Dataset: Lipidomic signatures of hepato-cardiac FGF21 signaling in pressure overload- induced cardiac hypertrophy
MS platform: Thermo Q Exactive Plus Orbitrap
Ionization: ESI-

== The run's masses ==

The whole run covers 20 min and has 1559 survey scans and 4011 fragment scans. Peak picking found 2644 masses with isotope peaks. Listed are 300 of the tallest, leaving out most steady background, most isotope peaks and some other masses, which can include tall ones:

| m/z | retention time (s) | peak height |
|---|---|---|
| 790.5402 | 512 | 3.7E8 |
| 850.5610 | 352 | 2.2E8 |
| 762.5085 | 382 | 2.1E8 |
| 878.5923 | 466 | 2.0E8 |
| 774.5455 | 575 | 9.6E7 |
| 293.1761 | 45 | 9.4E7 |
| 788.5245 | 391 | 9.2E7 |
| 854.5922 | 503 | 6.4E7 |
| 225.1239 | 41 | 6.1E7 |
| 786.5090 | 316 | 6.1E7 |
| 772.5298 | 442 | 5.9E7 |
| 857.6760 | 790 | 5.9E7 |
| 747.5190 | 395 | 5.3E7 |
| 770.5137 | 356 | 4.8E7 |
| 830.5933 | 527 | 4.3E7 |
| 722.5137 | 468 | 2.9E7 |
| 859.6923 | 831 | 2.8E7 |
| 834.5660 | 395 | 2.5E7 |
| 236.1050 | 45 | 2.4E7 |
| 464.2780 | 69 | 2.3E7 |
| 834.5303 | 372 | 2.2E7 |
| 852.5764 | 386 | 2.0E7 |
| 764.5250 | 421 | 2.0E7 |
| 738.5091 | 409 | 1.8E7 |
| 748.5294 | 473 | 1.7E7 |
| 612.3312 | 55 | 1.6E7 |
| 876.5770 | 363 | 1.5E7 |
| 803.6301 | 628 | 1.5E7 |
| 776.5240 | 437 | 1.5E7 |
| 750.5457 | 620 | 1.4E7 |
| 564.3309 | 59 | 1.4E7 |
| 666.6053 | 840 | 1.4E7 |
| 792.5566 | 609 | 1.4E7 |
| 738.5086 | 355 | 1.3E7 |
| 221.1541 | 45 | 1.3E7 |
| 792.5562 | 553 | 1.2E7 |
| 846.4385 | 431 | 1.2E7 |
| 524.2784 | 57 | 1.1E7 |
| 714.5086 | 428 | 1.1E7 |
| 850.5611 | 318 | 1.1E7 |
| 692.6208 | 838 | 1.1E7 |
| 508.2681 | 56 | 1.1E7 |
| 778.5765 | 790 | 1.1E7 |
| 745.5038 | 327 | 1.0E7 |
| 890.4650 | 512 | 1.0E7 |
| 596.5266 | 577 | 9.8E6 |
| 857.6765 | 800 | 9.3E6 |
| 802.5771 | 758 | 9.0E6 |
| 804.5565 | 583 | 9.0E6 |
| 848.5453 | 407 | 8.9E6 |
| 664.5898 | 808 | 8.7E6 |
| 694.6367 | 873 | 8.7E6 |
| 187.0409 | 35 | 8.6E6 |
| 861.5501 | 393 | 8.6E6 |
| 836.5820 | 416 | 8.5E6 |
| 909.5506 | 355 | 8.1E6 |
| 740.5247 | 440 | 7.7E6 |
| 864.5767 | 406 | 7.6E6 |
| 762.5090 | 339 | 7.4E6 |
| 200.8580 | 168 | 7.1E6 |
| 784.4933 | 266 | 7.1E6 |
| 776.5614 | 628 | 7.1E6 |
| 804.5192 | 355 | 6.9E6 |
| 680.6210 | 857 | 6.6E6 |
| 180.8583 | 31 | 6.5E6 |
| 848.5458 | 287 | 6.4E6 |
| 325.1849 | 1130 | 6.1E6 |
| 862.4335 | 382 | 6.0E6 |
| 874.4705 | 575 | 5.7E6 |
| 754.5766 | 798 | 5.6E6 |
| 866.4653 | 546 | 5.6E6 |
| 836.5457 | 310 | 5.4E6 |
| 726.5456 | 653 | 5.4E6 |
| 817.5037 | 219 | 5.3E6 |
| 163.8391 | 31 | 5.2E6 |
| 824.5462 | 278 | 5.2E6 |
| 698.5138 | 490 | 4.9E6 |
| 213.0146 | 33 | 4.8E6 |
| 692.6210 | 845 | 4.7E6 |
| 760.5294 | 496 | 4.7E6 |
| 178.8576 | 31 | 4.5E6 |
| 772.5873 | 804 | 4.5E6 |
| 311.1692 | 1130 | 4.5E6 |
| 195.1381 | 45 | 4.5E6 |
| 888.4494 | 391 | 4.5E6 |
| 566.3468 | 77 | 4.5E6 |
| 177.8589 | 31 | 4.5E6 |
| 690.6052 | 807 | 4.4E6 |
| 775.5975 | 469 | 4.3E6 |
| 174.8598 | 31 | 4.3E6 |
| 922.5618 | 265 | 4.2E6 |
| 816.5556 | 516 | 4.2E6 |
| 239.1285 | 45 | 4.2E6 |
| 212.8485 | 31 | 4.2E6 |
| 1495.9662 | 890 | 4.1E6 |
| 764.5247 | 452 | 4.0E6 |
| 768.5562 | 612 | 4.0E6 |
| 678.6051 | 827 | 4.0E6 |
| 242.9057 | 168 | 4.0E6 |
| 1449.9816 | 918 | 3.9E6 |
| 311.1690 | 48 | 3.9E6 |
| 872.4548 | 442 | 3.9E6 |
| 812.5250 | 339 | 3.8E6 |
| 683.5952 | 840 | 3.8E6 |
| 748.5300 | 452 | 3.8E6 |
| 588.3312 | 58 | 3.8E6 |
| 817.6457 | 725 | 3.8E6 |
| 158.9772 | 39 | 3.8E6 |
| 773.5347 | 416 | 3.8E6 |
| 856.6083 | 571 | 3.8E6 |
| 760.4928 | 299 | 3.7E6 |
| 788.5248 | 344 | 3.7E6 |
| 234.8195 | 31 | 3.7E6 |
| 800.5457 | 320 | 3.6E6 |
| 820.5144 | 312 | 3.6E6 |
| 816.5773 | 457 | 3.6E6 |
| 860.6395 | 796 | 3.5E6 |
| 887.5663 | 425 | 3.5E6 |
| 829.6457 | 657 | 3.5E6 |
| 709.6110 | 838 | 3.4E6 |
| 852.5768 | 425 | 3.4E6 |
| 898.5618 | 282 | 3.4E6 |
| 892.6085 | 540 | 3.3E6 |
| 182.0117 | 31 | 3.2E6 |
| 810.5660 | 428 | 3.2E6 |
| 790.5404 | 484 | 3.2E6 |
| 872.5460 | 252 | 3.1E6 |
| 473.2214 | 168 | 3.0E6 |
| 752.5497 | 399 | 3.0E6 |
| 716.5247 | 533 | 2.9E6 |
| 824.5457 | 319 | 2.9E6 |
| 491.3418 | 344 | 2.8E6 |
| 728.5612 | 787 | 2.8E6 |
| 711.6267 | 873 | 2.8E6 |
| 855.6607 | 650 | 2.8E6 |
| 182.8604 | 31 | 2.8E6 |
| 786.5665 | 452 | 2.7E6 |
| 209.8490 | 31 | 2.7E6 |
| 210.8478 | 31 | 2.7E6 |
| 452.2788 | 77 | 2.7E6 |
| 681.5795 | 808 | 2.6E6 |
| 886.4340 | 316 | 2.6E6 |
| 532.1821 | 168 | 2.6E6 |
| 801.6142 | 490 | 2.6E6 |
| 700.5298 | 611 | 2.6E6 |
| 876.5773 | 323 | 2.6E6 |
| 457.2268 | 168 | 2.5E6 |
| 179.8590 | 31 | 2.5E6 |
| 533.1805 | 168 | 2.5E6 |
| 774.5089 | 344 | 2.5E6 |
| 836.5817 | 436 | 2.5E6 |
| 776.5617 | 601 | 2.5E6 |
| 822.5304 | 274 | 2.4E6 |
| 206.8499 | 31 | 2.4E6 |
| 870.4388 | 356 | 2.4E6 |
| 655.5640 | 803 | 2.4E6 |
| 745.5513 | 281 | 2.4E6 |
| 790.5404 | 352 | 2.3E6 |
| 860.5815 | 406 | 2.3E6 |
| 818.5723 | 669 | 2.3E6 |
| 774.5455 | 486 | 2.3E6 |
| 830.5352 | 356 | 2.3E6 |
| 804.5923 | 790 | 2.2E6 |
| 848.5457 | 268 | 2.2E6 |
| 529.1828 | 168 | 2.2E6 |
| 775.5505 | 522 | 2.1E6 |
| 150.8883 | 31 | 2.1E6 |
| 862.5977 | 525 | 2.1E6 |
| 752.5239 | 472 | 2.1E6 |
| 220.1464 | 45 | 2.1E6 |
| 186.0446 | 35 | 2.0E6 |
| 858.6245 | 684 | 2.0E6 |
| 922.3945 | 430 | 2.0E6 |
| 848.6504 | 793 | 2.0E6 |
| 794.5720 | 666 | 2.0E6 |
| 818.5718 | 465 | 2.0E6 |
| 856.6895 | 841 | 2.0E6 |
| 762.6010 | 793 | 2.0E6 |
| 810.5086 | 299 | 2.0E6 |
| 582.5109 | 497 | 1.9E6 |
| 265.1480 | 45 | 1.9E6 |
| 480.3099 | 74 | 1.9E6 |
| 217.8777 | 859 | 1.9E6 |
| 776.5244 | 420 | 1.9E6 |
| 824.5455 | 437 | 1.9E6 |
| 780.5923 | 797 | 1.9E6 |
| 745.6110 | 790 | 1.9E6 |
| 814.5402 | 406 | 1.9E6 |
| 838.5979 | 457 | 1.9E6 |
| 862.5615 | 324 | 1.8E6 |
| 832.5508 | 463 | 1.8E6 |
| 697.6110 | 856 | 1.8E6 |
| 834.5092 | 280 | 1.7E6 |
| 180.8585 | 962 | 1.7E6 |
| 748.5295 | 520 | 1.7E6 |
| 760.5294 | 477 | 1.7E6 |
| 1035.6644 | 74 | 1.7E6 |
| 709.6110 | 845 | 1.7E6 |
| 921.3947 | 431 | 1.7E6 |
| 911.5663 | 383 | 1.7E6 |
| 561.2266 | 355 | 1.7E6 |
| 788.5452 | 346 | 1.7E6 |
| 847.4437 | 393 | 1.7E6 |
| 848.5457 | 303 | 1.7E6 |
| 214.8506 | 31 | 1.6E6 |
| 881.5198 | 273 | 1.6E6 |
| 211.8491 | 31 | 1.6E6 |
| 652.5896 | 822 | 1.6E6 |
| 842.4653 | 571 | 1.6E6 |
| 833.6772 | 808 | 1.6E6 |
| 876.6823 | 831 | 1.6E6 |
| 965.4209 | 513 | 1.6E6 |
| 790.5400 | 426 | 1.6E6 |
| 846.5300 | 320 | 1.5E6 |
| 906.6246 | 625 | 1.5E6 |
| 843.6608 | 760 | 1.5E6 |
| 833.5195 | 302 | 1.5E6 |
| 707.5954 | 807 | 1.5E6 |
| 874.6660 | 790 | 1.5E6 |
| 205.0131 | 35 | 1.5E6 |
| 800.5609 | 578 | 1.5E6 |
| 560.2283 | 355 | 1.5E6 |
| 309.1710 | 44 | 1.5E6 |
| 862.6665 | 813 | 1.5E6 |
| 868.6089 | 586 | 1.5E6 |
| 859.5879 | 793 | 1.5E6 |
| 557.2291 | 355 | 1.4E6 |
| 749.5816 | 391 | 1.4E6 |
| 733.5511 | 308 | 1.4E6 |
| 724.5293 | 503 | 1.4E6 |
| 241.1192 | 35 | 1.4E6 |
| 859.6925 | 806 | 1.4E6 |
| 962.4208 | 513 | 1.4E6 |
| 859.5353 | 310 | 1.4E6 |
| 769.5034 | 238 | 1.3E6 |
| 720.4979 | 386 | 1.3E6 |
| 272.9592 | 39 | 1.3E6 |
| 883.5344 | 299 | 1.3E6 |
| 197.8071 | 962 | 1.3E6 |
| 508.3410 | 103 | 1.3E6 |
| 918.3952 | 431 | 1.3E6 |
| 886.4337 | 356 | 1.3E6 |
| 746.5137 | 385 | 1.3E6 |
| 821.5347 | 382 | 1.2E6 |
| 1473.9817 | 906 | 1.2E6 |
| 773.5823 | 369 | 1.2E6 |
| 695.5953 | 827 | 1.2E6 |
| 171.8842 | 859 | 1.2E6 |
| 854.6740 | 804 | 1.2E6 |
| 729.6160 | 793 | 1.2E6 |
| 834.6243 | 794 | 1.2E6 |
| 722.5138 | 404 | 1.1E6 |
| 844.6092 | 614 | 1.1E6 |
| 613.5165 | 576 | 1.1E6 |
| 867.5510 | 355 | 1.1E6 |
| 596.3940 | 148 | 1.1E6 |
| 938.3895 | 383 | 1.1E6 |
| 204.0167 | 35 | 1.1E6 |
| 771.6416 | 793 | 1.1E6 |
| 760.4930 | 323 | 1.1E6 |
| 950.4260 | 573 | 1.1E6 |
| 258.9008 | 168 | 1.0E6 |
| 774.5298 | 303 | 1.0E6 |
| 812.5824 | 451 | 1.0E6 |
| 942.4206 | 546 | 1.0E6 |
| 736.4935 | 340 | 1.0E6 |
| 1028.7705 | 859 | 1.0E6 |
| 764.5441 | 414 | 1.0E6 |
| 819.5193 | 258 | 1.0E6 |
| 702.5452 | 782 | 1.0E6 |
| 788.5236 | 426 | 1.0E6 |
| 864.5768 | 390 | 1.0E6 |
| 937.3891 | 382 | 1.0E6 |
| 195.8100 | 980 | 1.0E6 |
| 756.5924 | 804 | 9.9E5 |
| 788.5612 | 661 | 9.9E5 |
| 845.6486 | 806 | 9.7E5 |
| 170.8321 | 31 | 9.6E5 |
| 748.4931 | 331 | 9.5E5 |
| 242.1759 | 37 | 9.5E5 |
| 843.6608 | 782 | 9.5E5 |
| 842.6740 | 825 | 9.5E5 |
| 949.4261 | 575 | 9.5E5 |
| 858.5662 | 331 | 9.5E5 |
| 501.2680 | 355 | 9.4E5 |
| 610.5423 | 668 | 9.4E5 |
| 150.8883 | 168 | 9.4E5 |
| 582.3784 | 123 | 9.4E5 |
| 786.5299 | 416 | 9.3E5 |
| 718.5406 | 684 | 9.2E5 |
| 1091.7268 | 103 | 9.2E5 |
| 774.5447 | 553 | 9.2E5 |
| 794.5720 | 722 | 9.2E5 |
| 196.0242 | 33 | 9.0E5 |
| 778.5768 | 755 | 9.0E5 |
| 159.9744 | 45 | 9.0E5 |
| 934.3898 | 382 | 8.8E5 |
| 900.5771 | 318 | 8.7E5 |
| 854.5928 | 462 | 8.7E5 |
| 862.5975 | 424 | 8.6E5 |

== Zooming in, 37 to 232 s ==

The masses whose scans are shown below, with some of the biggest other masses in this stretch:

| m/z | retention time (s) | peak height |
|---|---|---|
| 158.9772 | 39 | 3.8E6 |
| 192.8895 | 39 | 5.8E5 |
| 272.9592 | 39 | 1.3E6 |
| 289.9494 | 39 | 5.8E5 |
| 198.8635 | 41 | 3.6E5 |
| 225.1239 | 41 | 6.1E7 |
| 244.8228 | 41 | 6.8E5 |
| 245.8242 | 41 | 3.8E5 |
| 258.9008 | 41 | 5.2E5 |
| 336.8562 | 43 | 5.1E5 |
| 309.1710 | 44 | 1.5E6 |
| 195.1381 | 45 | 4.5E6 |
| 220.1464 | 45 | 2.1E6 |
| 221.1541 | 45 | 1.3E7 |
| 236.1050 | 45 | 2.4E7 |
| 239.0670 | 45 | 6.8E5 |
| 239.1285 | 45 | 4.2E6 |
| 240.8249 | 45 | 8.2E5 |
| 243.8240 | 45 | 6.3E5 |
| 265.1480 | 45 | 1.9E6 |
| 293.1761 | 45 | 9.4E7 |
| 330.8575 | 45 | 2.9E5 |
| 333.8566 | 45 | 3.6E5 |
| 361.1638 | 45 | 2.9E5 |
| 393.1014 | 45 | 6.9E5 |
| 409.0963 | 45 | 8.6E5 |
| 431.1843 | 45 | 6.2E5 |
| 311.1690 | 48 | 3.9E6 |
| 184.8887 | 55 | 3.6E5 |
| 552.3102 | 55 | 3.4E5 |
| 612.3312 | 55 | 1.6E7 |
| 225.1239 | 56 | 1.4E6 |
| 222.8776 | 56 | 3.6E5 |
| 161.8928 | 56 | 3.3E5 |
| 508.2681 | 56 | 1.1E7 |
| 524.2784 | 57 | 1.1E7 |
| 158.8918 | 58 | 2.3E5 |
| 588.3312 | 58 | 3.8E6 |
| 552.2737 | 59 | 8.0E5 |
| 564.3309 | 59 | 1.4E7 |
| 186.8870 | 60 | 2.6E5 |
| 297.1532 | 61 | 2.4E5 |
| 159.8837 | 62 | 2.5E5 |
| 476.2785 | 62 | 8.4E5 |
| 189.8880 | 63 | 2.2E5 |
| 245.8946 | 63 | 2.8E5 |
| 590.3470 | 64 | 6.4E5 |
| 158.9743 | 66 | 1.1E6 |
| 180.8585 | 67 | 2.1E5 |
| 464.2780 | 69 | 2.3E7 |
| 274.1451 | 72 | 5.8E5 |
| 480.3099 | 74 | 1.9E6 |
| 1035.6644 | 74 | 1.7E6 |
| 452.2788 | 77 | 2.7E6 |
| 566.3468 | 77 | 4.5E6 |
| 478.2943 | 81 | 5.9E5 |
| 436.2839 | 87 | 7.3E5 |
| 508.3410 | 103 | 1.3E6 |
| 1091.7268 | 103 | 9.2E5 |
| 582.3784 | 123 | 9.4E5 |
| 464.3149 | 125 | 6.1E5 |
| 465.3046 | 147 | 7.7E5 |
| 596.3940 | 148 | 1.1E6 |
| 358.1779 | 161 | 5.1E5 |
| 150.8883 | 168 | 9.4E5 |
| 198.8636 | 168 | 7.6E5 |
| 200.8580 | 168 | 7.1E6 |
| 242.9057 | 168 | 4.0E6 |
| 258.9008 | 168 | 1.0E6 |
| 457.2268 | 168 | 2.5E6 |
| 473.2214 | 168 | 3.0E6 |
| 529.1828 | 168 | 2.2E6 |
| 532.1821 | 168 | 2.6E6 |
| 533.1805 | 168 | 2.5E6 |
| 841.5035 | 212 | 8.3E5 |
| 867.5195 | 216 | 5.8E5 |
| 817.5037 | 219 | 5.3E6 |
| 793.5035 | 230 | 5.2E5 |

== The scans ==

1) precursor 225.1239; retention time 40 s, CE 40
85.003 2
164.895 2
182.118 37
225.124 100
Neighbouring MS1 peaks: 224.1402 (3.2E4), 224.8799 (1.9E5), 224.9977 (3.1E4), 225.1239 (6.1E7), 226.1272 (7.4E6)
Likely formula C11H18N2O3 ([M-H]-, ion C11H17N2O3-).
Ranked candidates for C11H18N2O3 [M-H]-:
pentobarbital, CCCC(C)C1(CC)C(=O)NC(=O)NC1=O (26%)
Amobarbital, CCC1(CCC(C)C)C(=O)N=C(O)NC1=O (22%)
5-ethyl-5-pentan-3-yl-1,3-diazinane-2,4,6-trione, CCC(CC)C1(CC)C(=O)NC(=O)NC1=O (5%)
5-ethyl-5-(2-methylbutyl)-1,3-diazinane-2,4,6-trione, CCC(C)CC1(CC)C(=O)NC(=O)NC1=O (3%)
other (44%)

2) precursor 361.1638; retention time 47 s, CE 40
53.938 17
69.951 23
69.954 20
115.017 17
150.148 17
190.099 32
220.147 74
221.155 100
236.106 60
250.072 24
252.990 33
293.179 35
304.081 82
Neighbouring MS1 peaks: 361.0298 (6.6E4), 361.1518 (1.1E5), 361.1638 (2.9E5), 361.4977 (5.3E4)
[M-H+HCOONa]- of C17H26O4; best candidate, uncertain: CC(C)(C)C1=CC(O)(CCC(=O)O)C=C(C(C)(C)C)C1=O. This ion alone may not settle the call.

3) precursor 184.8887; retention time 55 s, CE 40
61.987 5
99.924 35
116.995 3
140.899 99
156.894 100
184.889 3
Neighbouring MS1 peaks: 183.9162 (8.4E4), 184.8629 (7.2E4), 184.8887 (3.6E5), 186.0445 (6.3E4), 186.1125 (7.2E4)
Reads as inorganic or metal-containing ion.

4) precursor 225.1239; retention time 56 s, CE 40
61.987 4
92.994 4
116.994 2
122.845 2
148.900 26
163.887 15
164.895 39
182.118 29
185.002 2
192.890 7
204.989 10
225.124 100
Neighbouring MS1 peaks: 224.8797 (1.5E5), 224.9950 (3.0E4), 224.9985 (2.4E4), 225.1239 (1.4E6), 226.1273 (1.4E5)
Precursor loses HNCO to 182.118. Best ion formula, uncertain: C11H17N2O3-. This spectrum alone may not be enough to confirm it.

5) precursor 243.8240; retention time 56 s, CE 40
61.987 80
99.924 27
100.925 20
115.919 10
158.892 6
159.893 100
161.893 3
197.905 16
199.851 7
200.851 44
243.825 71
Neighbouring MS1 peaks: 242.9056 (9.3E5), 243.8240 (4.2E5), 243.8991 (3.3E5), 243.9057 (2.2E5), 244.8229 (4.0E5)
Reads as inorganic or metal-containing ion. The spectrum may be mixed.

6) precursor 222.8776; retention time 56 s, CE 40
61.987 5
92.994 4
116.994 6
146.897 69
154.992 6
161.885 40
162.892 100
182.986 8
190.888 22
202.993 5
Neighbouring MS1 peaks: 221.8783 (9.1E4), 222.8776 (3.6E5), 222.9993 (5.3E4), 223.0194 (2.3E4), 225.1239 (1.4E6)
Reads as inorganic or metal-containing ion.

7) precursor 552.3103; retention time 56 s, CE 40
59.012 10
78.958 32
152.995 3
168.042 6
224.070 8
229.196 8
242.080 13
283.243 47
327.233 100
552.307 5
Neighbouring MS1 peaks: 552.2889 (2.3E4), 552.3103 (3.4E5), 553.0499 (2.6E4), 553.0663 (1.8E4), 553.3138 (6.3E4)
Likely formula C29H48NO7P ([M-H]-, ion C29H47NO7P-).
Ranked candidates for C29H48NO7P [M-H]-:
CCC=CCC=CCC=CCC=CCC=CCC=CCCC(=O)OCC(O)COP(=O)(O)OCCN(C)C (in silico) (13%)
other (87%)

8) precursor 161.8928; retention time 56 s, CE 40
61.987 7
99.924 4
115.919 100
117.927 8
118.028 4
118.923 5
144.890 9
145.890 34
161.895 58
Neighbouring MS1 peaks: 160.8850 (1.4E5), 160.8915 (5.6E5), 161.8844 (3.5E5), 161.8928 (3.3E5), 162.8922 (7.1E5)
Reads as inorganic or metal-containing ion. The spectrum may be mixed.

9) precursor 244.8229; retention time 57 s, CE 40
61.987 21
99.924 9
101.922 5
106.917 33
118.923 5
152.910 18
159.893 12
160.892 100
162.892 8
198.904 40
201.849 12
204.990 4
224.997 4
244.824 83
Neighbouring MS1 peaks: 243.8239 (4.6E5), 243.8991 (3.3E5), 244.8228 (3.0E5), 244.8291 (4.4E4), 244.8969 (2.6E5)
Reads as inorganic or metal-containing ion. The spectrum may be mixed.

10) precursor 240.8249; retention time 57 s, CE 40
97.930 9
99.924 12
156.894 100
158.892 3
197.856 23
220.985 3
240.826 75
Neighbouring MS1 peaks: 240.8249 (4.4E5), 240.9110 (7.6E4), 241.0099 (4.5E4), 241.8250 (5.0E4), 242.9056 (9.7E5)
Reads as inorganic or metal-containing ion.

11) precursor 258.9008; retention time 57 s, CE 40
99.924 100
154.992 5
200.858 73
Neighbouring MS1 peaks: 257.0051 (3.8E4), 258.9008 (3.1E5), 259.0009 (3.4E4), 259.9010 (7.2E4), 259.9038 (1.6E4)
Reads as inorganic or metal-containing ion.

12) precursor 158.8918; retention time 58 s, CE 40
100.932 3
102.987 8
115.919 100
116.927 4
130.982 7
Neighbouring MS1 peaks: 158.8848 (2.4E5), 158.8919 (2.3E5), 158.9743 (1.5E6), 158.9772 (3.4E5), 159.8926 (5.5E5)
Reads as inorganic or metal-containing ion. The spectrum may be mixed.

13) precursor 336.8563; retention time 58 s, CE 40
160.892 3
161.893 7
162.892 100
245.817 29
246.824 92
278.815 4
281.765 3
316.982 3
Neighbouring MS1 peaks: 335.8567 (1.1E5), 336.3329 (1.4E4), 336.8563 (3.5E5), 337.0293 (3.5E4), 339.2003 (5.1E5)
Reads as inorganic or metal-containing ion.

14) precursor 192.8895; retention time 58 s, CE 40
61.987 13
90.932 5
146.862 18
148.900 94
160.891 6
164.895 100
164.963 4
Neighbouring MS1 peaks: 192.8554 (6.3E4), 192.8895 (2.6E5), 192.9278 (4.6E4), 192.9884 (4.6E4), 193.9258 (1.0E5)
Reads as inorganic or metal-containing ion.

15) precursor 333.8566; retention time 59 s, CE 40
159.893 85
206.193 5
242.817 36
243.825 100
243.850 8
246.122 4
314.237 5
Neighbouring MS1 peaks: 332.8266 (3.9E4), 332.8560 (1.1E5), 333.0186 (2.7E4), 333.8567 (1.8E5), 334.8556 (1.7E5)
Reads as inorganic or metal-containing ion.

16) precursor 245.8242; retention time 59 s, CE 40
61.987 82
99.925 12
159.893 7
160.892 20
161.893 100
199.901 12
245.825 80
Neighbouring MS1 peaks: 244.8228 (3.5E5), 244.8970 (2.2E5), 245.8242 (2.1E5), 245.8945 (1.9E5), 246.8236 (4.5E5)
Reads as inorganic or metal-containing ion.

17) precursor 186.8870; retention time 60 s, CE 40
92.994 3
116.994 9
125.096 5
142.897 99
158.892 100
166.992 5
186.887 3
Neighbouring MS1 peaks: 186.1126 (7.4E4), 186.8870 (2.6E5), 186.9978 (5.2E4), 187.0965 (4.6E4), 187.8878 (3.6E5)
Reads as inorganic or metal-containing ion.

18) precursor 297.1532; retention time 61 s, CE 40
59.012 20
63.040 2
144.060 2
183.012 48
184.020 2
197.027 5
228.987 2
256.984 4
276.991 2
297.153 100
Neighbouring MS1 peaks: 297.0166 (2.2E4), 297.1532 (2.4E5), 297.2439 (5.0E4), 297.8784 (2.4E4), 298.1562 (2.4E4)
Likely formula C16H26O3S ([M-H]-, ion C16H25O3S-). A better scan would help confirm this.
Ranked candidates for C16H26O3S [M-H]-:
4-decan-3-ylbenzenesulfonic acid, CCCCCCCC(CC)c1ccc(S(=O)(=O)O)cc1 (17%)
4-decan-2-ylbenzenesulfonic acid, CCCCCCCCC(C)c1ccc(S(=O)(=O)O)cc1 (6%)
4-decylbenzenesulfonic acid, CCCCCCCCCCc1ccc(S(=O)(=O)O)cc1 (4%)
4-decan-5-ylbenzenesulfonic acid, CCCCCC(CCCC)c1ccc(S(=O)(=O)O)cc1 (4%)
C10-LAS, CCCCCCC(CCC)c1ccc(S(=O)(=O)O)cc1 (3%)
other (66%)

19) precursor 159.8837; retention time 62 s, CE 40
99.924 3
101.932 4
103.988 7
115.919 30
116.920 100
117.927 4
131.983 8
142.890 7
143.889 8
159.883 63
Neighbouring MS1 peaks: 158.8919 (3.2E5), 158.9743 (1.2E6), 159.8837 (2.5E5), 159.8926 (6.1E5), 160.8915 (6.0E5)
Reads as inorganic or metal-containing ion. The spectrum may be mixed.

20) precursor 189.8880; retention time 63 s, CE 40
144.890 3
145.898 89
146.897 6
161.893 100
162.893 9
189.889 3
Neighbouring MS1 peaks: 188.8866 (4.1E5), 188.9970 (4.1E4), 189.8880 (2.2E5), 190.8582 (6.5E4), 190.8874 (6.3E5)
Reads as inorganic or metal-containing ion.

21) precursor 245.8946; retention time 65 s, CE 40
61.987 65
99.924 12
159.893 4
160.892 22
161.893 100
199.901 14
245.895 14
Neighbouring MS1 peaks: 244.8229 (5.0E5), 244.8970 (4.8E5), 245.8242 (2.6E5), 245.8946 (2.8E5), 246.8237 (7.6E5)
Reads as inorganic or metal-containing ion. The spectrum may be mixed.

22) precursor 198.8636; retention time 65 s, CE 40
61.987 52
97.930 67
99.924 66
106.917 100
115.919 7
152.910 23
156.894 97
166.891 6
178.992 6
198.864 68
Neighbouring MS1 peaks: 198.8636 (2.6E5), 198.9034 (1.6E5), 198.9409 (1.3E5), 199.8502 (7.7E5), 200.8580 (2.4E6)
Reads as inorganic or metal-containing ion. The spectrum may be mixed.

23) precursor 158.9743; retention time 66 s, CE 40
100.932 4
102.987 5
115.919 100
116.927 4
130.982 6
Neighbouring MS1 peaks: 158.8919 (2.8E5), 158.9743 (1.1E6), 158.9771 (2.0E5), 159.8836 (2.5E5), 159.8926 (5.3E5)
Reads as inorganic or metal-containing ion.

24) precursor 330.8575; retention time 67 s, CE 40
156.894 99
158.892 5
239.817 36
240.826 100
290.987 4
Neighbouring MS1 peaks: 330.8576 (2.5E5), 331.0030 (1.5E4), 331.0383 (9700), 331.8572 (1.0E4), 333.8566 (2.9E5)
Reads as inorganic or metal-containing ion.

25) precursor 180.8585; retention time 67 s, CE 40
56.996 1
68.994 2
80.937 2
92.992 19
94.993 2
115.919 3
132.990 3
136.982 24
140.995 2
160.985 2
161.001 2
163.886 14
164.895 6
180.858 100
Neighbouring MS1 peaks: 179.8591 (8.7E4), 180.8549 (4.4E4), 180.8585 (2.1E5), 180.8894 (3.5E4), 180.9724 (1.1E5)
Reads as inorganic or metal-containing ion. A better scan would help confirm this. The spectrum may be mixed.

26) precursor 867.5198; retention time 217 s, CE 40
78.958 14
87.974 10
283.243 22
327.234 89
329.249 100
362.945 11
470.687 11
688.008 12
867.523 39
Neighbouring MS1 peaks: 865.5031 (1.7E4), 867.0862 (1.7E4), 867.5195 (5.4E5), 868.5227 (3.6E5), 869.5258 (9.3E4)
Likely formula C50H77O10P ([M-H]-, ion C50H76O10P-). Class: Glycerophospholipids.

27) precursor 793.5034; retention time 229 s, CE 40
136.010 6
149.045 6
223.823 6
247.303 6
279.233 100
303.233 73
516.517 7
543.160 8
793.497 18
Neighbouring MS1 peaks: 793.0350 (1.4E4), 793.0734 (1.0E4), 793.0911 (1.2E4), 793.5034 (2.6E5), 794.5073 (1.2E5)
Likely formula C44H75O10P ([M-H]-, ion C44H74O10P-). Class: Glycerophospholipids.

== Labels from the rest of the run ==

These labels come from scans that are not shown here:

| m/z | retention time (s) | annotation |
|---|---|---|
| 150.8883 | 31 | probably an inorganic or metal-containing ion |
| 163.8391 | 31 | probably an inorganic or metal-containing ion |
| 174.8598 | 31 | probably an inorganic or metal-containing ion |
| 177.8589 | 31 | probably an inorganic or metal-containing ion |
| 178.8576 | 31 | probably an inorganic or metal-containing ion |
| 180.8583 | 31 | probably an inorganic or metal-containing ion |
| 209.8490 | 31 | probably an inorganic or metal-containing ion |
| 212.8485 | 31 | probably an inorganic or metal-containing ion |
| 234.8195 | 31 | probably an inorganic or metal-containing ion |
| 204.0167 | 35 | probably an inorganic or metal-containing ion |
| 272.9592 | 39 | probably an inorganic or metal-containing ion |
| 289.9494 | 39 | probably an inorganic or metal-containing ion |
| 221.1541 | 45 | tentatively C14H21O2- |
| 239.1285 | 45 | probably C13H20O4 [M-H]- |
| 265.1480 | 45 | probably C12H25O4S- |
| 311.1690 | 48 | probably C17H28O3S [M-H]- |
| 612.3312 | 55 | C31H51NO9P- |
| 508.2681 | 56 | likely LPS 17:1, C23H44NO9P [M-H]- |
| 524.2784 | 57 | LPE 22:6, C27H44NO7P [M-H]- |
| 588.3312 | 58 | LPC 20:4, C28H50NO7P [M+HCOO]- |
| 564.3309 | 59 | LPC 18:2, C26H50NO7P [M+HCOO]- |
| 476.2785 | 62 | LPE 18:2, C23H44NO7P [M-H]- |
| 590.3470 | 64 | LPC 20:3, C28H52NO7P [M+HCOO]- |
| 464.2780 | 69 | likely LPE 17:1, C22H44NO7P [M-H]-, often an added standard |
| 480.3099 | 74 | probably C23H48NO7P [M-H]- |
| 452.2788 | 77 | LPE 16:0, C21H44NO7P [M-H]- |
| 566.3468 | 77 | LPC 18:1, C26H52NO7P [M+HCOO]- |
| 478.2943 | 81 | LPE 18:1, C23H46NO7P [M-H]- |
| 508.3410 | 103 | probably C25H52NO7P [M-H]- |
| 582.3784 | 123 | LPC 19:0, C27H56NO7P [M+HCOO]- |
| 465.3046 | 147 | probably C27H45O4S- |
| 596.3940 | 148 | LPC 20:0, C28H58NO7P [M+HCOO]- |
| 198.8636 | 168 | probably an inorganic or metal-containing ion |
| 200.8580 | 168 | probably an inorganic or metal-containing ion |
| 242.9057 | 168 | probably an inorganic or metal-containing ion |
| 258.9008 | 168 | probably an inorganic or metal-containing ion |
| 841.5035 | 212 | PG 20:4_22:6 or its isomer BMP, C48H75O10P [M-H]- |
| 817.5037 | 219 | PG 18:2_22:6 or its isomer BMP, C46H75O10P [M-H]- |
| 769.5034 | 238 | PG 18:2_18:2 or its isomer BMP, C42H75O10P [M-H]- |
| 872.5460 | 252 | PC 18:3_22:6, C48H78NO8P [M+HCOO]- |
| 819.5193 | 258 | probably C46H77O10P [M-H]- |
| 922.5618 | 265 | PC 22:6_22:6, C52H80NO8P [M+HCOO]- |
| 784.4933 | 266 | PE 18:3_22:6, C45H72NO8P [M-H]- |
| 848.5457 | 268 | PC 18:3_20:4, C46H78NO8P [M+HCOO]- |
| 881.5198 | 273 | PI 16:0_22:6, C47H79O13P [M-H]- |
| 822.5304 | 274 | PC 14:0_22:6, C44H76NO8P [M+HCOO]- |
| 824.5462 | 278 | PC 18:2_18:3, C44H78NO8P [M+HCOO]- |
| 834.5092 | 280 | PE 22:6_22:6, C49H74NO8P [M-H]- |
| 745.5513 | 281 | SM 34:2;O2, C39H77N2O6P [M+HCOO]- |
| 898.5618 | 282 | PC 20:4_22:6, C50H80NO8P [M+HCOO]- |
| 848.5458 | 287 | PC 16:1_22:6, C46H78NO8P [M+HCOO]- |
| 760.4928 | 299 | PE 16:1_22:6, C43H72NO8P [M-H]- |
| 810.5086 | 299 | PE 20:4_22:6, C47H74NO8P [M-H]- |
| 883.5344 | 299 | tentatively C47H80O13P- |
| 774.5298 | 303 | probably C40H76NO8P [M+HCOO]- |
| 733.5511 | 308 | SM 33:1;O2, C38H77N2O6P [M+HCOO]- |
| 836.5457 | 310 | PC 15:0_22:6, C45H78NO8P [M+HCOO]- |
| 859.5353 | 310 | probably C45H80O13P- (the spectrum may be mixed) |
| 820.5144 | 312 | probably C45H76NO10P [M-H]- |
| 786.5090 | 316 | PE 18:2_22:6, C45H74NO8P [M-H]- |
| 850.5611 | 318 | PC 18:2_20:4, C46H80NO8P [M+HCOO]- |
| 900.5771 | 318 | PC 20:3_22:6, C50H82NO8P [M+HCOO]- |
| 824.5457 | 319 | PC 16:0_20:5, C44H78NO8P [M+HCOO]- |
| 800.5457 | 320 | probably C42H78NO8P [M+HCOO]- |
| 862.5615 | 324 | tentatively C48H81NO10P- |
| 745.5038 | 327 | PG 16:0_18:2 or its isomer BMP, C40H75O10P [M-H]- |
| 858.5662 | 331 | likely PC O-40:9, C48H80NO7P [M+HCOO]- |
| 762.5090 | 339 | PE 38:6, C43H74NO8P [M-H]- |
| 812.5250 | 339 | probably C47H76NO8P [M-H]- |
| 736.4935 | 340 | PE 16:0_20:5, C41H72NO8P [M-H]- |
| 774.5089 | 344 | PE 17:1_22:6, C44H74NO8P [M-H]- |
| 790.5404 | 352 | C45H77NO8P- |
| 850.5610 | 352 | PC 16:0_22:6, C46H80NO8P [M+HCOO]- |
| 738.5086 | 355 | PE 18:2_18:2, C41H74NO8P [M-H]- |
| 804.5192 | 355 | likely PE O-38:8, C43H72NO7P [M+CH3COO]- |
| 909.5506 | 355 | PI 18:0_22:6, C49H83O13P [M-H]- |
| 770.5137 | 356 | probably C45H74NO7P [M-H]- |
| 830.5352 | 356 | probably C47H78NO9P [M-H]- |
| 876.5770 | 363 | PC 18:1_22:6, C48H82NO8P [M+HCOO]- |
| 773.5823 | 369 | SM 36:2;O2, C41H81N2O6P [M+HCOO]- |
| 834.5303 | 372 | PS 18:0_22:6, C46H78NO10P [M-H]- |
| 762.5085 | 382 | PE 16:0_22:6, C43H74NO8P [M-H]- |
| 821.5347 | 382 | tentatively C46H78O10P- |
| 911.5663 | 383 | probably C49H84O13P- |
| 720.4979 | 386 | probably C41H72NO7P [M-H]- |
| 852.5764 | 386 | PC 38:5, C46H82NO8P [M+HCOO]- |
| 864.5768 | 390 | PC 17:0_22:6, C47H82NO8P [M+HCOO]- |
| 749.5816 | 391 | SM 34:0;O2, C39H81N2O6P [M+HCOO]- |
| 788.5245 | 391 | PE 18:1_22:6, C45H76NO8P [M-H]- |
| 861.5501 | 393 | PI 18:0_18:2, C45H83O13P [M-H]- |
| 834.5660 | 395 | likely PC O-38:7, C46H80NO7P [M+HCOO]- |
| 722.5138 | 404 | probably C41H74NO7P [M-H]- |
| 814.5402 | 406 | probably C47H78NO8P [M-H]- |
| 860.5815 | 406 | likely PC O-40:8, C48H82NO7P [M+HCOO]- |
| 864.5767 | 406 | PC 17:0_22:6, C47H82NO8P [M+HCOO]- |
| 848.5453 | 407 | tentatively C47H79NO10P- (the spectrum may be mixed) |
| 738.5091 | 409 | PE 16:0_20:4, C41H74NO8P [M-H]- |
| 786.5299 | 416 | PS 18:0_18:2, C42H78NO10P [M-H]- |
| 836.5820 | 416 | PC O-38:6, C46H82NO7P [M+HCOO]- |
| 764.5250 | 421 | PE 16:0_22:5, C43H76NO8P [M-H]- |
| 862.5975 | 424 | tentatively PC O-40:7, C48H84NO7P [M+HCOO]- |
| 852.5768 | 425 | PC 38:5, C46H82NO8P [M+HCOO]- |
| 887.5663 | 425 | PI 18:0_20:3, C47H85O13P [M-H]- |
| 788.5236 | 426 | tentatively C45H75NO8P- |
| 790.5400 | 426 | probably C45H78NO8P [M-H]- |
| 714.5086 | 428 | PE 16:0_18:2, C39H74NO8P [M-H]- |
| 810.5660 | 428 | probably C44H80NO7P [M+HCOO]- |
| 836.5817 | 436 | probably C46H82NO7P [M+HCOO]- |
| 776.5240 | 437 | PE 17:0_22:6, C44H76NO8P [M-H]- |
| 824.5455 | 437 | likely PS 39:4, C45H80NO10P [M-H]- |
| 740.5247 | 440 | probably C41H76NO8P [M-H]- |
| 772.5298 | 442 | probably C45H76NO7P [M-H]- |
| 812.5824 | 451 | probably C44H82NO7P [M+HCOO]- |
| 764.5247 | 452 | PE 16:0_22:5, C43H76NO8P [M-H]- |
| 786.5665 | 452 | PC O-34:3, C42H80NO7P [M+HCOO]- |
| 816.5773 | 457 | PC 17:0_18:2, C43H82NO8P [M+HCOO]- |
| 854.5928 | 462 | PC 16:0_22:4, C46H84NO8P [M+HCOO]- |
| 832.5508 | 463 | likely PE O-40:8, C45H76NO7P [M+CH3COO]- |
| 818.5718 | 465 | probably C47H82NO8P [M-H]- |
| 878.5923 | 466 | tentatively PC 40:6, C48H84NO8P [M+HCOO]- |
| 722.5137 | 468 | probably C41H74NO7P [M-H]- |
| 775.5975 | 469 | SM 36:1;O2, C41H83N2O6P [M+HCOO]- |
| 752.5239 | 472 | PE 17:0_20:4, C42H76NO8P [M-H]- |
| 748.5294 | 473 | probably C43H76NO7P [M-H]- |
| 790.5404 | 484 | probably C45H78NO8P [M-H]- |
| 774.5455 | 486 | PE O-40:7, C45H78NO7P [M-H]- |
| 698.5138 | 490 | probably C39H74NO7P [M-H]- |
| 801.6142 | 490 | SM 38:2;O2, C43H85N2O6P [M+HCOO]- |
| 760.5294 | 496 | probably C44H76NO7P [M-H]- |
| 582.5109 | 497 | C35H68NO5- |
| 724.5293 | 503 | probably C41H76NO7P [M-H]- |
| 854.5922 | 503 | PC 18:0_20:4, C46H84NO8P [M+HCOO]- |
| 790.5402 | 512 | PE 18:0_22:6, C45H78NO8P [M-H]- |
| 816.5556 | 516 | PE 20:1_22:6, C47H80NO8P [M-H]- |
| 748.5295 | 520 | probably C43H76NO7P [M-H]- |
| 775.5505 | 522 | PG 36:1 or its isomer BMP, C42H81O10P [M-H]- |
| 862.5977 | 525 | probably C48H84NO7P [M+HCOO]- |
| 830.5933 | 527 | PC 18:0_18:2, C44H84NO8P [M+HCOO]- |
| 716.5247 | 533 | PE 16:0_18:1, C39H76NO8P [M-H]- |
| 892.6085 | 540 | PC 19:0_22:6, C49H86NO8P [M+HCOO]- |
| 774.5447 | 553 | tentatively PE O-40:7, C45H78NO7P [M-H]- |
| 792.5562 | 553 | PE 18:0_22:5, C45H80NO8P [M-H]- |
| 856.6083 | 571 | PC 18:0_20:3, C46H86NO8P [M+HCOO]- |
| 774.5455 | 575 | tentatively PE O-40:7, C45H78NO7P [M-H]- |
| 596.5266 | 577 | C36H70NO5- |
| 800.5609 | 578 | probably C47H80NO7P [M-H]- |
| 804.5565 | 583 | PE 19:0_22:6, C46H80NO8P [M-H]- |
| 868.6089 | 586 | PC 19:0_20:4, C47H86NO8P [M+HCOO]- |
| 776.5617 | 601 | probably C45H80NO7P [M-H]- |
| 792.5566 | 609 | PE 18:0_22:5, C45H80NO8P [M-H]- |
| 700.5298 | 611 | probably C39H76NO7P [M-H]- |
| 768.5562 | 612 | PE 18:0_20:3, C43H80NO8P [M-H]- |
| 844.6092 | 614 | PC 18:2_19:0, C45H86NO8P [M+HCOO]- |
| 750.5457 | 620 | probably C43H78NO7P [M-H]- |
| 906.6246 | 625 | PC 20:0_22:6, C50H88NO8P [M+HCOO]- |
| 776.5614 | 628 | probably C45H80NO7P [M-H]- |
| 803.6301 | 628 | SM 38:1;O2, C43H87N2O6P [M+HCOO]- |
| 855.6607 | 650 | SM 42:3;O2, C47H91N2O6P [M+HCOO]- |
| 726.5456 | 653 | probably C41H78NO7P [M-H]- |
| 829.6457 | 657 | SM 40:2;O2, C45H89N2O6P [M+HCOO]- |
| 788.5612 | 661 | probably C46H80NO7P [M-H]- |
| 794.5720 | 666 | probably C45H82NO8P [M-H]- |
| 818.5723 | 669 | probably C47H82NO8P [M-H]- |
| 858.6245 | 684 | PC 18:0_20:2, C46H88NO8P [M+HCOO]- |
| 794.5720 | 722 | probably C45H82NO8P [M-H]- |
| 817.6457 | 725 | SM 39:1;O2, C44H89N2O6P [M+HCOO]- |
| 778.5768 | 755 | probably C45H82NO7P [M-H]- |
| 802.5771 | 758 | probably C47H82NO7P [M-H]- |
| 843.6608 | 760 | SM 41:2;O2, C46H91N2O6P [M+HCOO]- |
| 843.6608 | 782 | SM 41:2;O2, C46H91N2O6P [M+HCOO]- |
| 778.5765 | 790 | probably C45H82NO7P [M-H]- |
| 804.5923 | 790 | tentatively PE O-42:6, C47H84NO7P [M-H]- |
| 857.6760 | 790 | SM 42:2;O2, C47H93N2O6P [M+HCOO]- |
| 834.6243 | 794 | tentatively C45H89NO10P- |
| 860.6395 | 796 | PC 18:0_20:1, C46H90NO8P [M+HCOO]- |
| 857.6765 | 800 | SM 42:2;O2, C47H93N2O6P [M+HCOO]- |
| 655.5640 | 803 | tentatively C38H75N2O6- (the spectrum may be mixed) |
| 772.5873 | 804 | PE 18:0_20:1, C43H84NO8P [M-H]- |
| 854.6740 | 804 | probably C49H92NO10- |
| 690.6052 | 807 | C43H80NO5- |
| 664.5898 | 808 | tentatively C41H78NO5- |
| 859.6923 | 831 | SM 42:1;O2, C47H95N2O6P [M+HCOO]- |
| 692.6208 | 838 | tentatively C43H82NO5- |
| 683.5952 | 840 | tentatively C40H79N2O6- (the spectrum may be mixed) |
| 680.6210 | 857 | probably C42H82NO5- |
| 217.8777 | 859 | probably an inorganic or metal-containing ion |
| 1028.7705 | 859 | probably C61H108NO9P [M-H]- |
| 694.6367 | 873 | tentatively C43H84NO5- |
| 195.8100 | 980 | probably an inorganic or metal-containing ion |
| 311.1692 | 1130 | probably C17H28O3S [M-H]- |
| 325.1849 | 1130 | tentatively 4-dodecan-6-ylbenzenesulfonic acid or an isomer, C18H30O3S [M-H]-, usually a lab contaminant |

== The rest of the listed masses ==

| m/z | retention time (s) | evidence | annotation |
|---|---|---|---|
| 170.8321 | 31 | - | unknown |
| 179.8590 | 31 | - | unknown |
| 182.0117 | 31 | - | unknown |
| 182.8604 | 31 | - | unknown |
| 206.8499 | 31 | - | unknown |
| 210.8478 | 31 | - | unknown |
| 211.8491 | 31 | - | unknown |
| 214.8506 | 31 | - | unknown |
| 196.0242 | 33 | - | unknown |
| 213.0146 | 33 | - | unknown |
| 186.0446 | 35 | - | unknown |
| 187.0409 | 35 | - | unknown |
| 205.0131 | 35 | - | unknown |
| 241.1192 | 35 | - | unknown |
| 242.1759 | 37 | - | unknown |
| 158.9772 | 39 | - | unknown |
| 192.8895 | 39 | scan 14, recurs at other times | probably an inorganic or metal-containing ion (perhaps background, or a peak's tail) |
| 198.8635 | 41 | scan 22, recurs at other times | probably an inorganic or metal-containing ion (perhaps background, or a peak's tail) |
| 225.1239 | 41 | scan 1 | probably C11H18N2O3 [M-H]- |
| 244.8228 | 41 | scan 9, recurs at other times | probably an inorganic or metal-containing ion (perhaps background, or a peak's tail) |
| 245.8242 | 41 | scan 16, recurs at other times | probably an inorganic or metal-containing ion (perhaps background, or a peak's tail) |
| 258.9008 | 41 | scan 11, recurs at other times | probably an inorganic or metal-containing ion (perhaps background, or a peak's tail) |
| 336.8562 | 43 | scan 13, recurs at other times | probably an inorganic or metal-containing ion (perhaps background, or a peak's tail) |
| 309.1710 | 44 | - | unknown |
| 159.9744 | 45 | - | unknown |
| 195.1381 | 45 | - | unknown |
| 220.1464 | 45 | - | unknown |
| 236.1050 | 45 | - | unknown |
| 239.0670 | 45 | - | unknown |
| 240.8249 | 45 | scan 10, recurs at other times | probably an inorganic or metal-containing ion (perhaps background, or a peak's tail) |
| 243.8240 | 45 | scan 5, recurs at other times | probably an inorganic or metal-containing ion (perhaps background, or a peak's tail) |
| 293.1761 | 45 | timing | probably [M-H]- of the molecule that gives 361.1638 (tentatively CC(C)(C)C1=CC(O)(CCC(=O)O)C=C(C(C)(C)C)C1=O), usually a lab contaminant |
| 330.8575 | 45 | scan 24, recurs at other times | probably an inorganic or metal-containing ion (perhaps background, or a peak's tail) |
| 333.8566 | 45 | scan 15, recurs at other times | probably an inorganic or metal-containing ion (perhaps background, or a peak's tail) |
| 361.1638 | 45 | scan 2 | tentatively CC(C)(C)C1=CC(O)(CCC(=O)O)C=C(C(C)(C)C)C1=O, C17H26O4 [M-H+HCOONa]-, usually a lab contaminant |
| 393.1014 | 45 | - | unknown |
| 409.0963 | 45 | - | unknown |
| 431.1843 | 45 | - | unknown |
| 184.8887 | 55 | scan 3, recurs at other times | probably an inorganic or metal-containing ion (perhaps background, or a peak's tail) |
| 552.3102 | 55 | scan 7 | probably C29H48NO7P [M-H]- |
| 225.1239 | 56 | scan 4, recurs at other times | tentatively C11H17N2O3- (perhaps background, or a peak's tail) |
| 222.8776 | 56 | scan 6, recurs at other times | probably an inorganic or metal-containing ion (perhaps background, or a peak's tail) |
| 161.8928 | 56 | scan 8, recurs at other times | probably an inorganic or metal-containing ion (perhaps background, or a peak's tail) |
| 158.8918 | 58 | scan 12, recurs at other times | probably an inorganic or metal-containing ion (perhaps background, or a peak's tail) |
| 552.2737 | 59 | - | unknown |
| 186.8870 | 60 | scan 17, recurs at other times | probably an inorganic or metal-containing ion (perhaps background, or a peak's tail) |
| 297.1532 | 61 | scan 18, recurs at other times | probably C16H26O3S [M-H]- (perhaps background, or a peak's tail) |
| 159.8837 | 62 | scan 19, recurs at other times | probably an inorganic or metal-containing ion (perhaps background, or a peak's tail) |
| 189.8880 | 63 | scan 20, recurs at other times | probably an inorganic or metal-containing ion (perhaps background, or a peak's tail) |
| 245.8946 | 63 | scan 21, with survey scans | probably an isotope peak of 243.8992 |
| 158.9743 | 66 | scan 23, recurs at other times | probably an inorganic or metal-containing ion (perhaps background, or a peak's tail) |
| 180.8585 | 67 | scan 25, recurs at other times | probably an inorganic or metal-containing ion (perhaps background, or a peak's tail) |
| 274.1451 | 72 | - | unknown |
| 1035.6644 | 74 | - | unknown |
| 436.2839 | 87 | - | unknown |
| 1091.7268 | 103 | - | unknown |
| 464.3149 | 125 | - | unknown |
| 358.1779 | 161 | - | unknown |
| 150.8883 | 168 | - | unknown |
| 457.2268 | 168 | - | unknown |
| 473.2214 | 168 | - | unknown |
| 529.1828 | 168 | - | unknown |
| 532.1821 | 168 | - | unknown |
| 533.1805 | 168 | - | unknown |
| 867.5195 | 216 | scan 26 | probably C50H77O10P [M-H]- |
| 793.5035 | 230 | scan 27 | probably C44H75O10P [M-H]- |
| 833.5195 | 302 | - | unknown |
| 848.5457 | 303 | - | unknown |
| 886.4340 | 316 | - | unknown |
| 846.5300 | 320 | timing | probably [M-H+HCOONa]- of the molecule that gives 824.5457 (PC 16:0_20:5) |
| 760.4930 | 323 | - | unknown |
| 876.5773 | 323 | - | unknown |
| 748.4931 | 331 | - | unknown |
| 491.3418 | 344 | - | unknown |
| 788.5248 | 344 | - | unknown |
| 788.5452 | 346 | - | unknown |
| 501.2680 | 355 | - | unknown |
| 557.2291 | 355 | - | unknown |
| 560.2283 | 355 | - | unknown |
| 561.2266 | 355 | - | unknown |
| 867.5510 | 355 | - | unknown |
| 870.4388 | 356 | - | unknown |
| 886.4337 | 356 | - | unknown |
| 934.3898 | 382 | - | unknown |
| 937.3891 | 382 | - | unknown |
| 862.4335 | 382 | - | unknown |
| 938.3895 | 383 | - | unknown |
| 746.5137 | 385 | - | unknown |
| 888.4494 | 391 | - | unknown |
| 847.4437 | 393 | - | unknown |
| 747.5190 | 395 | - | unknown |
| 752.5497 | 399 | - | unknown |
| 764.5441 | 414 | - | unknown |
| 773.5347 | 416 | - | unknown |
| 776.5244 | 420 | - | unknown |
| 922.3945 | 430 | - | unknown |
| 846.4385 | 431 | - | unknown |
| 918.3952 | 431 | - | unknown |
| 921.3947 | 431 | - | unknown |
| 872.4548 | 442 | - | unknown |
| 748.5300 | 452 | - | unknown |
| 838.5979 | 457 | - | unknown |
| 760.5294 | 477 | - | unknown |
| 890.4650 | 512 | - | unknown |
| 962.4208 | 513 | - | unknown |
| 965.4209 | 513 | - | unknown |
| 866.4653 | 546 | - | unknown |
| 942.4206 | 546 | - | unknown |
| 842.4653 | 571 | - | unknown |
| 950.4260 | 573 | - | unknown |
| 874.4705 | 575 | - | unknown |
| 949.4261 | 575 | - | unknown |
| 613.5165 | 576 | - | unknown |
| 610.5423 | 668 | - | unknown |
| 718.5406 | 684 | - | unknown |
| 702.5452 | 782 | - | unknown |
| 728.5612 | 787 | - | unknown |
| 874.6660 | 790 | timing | probably [M+NO3]- of the molecule that gives 857.6760 (SM 42:2;O2) |
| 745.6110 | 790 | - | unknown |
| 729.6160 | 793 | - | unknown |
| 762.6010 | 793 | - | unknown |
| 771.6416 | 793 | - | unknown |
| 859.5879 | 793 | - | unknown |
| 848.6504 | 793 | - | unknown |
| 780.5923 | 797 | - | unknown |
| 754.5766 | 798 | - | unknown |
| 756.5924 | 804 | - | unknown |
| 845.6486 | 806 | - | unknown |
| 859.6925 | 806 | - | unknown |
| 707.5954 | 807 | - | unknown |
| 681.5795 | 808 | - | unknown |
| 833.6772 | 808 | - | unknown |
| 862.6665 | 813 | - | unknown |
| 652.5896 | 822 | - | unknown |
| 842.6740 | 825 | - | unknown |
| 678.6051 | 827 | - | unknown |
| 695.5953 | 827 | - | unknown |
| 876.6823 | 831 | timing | probably [M+NO3]- of the molecule that gives 859.6923 (SM 42:1;O2) |
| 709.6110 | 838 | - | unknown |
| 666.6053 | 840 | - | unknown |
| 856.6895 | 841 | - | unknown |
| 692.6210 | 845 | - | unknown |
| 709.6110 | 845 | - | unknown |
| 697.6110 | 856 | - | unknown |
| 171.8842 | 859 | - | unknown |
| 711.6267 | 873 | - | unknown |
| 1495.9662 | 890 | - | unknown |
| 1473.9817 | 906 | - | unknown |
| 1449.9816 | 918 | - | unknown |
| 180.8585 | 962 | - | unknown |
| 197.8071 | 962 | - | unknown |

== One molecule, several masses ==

- At 45 s, 2 masses probably come from one molecule, tentatively CC(C)(C)C1=CC(O)(CCC(=O)O)C=C(C(C)(C)C)C1=O (C17H26O4), usually a lab contaminant: 361.1638 [M-H+HCOONa]- and 293.1761 [M-H]-.
- At 319 s, 2 masses probably come from one molecule, PC 16:0_20:5 (C44H78NO8P): 824.5457 [M+HCOO]- and 846.5300 [M-H+HCOONa]-.
- At 790 s, 2 masses probably come from one molecule, SM 42:2;O2 (C47H93N2O6P): 857.6760 [M+HCOO]- and 874.6660 [M+NO3]-.
- At 831 s, 2 masses probably come from one molecule, SM 42:1;O2 (C47H95N2O6P): 859.6923 [M+HCOO]- and 876.6823 [M+NO3]-.